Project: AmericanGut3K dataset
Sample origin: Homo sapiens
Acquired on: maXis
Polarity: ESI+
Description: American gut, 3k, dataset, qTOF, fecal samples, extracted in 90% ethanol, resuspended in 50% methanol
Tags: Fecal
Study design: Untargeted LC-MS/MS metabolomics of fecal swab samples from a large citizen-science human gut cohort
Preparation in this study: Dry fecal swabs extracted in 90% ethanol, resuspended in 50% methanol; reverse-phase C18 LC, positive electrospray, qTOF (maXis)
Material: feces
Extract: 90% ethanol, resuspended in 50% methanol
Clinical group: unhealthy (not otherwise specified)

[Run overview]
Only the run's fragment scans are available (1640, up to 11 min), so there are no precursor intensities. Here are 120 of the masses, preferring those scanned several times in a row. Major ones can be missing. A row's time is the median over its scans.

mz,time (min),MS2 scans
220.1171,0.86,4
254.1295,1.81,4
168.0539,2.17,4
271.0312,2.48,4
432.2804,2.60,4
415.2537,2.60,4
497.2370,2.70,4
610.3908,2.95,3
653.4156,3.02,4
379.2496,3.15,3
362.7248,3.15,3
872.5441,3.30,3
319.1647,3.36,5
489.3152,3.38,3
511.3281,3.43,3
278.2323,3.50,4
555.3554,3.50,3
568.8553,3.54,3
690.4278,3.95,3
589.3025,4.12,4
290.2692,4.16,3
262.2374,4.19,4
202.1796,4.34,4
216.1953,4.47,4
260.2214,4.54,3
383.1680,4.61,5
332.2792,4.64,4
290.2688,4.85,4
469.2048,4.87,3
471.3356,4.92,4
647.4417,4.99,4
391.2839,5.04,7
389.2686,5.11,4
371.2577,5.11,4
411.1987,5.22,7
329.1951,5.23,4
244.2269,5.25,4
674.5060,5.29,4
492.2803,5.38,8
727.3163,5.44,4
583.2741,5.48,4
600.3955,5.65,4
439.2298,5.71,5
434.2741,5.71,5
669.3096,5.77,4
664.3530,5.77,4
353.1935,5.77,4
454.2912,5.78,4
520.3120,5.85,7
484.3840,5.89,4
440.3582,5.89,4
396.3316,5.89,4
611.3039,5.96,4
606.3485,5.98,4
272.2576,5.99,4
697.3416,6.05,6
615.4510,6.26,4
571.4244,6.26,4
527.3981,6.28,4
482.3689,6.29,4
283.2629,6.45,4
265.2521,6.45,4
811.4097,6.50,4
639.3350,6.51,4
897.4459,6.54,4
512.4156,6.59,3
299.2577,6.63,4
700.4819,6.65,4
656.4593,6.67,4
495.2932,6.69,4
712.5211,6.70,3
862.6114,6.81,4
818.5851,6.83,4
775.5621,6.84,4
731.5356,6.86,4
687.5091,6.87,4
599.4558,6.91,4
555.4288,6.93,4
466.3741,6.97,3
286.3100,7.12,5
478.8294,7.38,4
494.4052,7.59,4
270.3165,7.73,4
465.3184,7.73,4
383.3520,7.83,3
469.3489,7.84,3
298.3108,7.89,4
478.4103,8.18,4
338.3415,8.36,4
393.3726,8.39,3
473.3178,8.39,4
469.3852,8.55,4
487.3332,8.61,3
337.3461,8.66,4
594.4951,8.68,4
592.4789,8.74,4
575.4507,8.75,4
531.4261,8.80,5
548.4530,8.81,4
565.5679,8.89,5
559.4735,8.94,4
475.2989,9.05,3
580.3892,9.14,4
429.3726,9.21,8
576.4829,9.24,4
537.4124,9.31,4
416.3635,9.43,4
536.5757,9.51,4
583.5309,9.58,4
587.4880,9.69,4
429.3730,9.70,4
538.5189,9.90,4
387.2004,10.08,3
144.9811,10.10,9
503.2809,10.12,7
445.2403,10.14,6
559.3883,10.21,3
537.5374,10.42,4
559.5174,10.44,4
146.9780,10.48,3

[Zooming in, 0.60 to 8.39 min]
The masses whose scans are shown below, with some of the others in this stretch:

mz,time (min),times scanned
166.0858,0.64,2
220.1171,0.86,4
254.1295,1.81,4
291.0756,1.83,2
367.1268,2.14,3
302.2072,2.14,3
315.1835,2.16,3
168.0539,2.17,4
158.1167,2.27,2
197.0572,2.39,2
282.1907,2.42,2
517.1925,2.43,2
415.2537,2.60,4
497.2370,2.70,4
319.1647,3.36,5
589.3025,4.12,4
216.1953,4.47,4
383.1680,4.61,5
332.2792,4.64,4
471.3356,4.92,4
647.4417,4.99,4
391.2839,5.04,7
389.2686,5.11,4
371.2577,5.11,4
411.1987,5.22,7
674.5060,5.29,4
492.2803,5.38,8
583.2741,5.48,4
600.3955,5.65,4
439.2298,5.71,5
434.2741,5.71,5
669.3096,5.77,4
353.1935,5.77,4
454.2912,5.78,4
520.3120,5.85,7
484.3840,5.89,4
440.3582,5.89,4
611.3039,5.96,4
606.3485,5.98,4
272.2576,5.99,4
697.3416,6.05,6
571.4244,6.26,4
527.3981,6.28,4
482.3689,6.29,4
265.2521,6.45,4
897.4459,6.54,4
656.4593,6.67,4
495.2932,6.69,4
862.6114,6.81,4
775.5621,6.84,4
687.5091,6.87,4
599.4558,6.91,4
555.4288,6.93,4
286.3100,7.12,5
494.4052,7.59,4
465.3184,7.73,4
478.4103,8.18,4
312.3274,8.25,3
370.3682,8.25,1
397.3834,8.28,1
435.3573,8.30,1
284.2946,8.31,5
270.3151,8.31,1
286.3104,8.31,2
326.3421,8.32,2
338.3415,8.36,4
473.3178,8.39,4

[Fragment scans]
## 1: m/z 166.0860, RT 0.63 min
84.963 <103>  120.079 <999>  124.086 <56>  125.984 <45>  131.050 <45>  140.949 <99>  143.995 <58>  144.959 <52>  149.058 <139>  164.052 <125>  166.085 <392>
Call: Ion formula probably C9H12NO2+. This scan alone may not settle the call.

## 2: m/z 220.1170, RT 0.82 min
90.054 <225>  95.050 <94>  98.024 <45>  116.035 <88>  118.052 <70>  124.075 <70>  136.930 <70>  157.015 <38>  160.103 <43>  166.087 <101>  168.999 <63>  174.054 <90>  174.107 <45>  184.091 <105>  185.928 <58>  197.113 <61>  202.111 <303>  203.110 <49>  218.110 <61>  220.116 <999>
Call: Composition C9H18NO5+; not identified further.

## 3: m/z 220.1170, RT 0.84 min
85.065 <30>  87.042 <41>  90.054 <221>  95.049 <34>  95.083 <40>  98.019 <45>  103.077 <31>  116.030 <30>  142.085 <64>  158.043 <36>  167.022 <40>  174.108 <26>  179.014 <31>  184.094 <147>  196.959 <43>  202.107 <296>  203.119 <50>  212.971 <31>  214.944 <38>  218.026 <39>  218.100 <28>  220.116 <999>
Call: Mass differences fit H2O to 202.107. Small ions: 90.054 C3H8NO2+, 85.065 C5H9O+.

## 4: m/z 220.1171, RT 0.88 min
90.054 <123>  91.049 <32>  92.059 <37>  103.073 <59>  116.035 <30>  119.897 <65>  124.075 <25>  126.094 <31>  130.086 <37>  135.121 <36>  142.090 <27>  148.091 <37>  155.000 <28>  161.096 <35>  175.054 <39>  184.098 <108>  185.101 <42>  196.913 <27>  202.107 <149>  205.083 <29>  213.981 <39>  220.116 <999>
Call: Ion C9H18NO5+, likely [M+H]+ of C9H17NO5; structure open.

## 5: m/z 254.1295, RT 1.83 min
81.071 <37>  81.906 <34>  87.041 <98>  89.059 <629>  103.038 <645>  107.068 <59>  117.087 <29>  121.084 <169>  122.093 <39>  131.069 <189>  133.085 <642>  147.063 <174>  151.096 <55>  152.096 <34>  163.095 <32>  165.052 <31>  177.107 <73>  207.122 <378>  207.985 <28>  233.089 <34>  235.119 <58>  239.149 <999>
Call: No confident match or formula.

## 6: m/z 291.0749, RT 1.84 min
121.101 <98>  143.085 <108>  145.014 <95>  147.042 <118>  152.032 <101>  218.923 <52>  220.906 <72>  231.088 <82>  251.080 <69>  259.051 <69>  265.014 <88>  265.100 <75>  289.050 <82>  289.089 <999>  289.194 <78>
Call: Small ions: 143.085 C11H11+.

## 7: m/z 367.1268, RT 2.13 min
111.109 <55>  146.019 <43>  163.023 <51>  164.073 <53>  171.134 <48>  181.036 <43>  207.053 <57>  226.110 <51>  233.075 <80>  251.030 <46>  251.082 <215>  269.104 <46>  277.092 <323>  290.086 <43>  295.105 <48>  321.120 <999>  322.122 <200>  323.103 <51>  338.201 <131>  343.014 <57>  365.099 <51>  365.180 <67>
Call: Ion formula probably C20H19N2O5+. This scan alone may not settle the call.

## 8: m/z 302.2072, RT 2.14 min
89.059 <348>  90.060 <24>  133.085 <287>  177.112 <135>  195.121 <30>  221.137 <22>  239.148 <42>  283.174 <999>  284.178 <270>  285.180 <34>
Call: Probably not a sample metabolite as such: magnesium adduct ion, MgC16H31O2Na+.

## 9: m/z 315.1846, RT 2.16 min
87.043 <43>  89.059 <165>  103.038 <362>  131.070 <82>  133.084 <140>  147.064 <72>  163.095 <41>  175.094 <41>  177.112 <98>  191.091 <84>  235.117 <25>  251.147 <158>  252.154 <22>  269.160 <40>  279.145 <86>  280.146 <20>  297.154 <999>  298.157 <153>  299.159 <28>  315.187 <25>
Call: Probably not a sample metabolite as such: magnesium adduct ion, MgC15H31O3S+.

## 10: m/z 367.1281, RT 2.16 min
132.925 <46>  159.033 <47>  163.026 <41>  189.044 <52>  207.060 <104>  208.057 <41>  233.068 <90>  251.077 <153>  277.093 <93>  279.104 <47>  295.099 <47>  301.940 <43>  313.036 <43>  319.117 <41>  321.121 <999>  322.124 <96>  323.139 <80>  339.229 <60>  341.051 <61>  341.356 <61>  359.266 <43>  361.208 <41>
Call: Ion formula probably C20H19N2O5+.
Annotated peaks: m/z 323.139 C19H19N2O3+ loss of CO2; m/z 321.121 C19H17N2O3+ loss of CH2O2; m/z 251.077 C12H13NO5+•

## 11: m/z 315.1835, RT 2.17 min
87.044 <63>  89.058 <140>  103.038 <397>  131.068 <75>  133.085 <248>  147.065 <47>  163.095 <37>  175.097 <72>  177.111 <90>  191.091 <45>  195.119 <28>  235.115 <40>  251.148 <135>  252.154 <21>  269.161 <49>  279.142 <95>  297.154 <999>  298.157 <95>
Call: Probably not a sample metabolite as such: magnesium adduct ion, MgC15H31O3S+.

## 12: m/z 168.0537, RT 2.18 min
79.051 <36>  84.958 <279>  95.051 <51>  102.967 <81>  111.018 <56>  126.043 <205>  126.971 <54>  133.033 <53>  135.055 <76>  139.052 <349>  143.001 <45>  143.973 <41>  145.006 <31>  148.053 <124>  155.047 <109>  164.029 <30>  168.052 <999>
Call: Mass differences fit C2H2O to 126.043. Small ions: 111.018 C4H3N2O2+.

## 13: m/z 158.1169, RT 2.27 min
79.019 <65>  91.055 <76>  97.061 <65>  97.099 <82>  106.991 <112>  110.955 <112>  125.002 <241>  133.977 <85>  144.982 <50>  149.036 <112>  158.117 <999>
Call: Ion formula probably C8H16NO2+.

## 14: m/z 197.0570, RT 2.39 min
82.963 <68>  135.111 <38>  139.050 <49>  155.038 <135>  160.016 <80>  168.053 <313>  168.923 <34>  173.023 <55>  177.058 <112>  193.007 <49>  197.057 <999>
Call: Ion formula probably C11H10NaO2+. Another ion of the same compound would help confirm this.

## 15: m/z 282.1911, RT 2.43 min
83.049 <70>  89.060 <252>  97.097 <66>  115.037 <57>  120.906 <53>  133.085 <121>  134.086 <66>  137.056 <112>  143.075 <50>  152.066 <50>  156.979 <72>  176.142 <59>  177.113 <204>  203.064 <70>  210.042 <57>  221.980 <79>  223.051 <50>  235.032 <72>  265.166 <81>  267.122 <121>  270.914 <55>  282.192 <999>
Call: Ion formula probably C12H28NO6+. This scan alone may not settle the call.

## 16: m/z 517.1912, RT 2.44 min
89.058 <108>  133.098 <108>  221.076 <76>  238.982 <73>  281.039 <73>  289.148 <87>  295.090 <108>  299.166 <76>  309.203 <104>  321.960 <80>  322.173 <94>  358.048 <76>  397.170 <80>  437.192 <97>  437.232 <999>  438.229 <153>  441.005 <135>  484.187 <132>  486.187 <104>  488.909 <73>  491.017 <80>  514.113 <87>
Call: Ion formula probably C18H38NaO13S+. Another ion of the same compound would help confirm this.
Annotated peaks: m/z 437.232 C18H38NaO10+ loss of SO3; m/z 299.166 C16H27O3S+

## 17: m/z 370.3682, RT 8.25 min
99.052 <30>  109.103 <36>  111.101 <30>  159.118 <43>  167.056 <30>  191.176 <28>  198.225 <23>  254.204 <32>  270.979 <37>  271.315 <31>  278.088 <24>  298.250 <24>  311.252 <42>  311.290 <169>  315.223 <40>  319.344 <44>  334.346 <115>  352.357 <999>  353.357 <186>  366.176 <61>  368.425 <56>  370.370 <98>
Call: Composition C23H48NO2+; not identified further. This scan alone may not settle the call.
Annotated peaks: m/z 370.370 precursor; m/z 352.357 C23H46NO+ loss of H2O; m/z 334.346 C23H44N+ loss of 2 H2O

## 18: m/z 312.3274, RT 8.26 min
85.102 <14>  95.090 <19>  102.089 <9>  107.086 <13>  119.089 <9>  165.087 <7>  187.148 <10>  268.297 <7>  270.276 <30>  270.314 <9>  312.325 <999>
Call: Ion formula probably C20H42NO+. This scan alone may not settle the call.

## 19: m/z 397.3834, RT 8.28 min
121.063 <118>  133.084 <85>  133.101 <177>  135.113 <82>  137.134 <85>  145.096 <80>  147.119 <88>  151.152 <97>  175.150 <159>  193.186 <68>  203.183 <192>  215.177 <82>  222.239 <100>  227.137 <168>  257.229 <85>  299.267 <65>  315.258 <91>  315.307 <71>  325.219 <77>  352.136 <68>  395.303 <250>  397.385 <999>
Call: Small ions: 145.096 C6H13N2O2+, 133.101 C10H13+.

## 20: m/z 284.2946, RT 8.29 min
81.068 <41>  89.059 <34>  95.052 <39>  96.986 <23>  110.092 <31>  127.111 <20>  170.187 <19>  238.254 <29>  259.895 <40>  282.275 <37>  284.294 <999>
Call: Ion C18H38NO+, likely [M+H]+ of C18H37NO; structure open.

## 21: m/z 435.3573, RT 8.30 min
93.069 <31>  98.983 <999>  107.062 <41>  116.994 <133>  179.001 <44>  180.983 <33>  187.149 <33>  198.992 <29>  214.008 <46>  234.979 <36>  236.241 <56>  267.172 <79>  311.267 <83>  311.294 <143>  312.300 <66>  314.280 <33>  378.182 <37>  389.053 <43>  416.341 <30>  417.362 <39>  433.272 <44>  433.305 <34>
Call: [M+H]+ of C24H51O4P; a weak lead is didodecyl hydrogen phosphate, CCCCCCCCCCCCOP(=O)(O)OCCCCCCCCCCCC or something close to it.
Annotated peaks: m/z 267.172 C12H28O4P+; m/z 98.983 H4O4P+

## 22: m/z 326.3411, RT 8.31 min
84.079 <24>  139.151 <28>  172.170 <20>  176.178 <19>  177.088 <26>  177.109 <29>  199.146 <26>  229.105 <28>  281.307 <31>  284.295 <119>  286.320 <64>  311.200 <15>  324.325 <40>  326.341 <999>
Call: Ion formula probably C21H44NO+.

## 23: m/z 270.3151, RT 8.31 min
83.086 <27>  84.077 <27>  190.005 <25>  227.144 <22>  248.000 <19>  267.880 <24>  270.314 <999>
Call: Composition C18H40N+; not identified further.

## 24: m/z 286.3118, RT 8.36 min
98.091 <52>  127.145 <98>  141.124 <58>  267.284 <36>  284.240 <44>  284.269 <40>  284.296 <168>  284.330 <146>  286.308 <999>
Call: Ion formula probably C18H40NO+. This scan alone may not settle the call.

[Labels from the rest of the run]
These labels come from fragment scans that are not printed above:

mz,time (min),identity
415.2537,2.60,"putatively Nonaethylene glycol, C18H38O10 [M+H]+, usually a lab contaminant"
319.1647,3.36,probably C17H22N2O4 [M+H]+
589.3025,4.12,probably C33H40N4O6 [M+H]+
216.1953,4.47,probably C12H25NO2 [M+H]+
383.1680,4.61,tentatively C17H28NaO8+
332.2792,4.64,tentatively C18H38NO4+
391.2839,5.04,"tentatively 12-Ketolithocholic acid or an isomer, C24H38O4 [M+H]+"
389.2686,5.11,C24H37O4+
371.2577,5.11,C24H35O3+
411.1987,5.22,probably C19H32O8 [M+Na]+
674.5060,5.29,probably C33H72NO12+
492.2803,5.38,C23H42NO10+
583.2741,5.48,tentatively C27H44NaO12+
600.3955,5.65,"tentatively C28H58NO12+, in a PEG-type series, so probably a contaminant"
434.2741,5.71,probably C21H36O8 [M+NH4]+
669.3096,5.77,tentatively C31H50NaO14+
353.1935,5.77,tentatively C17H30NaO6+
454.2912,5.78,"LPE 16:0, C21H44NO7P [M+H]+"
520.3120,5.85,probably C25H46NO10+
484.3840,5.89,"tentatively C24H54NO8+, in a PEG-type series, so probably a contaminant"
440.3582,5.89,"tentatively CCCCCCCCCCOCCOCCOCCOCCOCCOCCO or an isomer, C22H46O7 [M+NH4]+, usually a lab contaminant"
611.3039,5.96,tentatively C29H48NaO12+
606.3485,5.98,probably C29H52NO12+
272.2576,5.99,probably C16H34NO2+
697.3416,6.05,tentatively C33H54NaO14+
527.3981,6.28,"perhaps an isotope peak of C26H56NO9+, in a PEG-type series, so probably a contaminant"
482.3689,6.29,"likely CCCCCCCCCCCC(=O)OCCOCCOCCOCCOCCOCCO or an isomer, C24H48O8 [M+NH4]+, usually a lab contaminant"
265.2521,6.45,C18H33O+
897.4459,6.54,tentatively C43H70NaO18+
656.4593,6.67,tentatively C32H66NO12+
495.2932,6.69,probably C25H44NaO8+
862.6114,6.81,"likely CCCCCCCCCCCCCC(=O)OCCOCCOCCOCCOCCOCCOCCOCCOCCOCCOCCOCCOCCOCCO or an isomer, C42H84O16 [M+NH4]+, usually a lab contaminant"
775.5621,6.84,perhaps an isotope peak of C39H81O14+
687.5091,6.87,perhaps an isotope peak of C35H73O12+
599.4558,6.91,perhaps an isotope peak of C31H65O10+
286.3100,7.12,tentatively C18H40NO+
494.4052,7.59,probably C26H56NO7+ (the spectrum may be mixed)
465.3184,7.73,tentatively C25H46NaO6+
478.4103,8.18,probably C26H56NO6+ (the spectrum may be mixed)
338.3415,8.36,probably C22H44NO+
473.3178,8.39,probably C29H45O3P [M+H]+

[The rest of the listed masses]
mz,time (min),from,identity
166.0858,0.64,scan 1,tentatively C9H12NO2+
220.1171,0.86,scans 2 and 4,probably C9H17NO5 [M+H]+
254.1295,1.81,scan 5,not assigned
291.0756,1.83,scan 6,not assigned
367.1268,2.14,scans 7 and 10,tentatively C20H19N2O5+
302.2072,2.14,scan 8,probably a magnesium adduct ion
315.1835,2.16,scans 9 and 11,probably a magnesium adduct ion
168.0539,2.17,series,"likely an ethoxylated polymer, one of a series 44.026 Da apart in neutral mass"
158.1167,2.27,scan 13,tentatively C8H16NO2+
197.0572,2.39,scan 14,tentatively C11H10NaO2+
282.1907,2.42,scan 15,tentatively C12H28NO6+
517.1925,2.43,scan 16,tentatively C18H38NaO13S+
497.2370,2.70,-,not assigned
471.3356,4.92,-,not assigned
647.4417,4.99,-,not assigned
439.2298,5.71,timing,probably [M+Na]+ of the molecule that gives 434.2741 (C21H36O8)
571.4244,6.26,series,"likely an ethoxylated polymer, one of a series 44.026 Da apart in neutral mass"
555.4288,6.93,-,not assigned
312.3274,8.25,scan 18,tentatively C20H42NO+
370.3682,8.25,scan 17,probably C23H48NO2+
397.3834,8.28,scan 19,not assigned
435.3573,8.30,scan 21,"tentatively didodecyl hydrogen phosphate or an isomer, C24H51O4P [M+H]+, usually a lab contaminant"
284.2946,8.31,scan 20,probably C18H37NO [M+H]+
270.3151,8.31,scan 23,probably C18H40N+
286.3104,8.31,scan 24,tentatively C18H40NO+
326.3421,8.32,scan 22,tentatively C21H44NO+

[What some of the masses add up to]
- At 5.71 min, 2 masses probably come from one molecule, C21H36O8: 434.2741 [M+NH4]+ and 439.2298 [M+Na]+.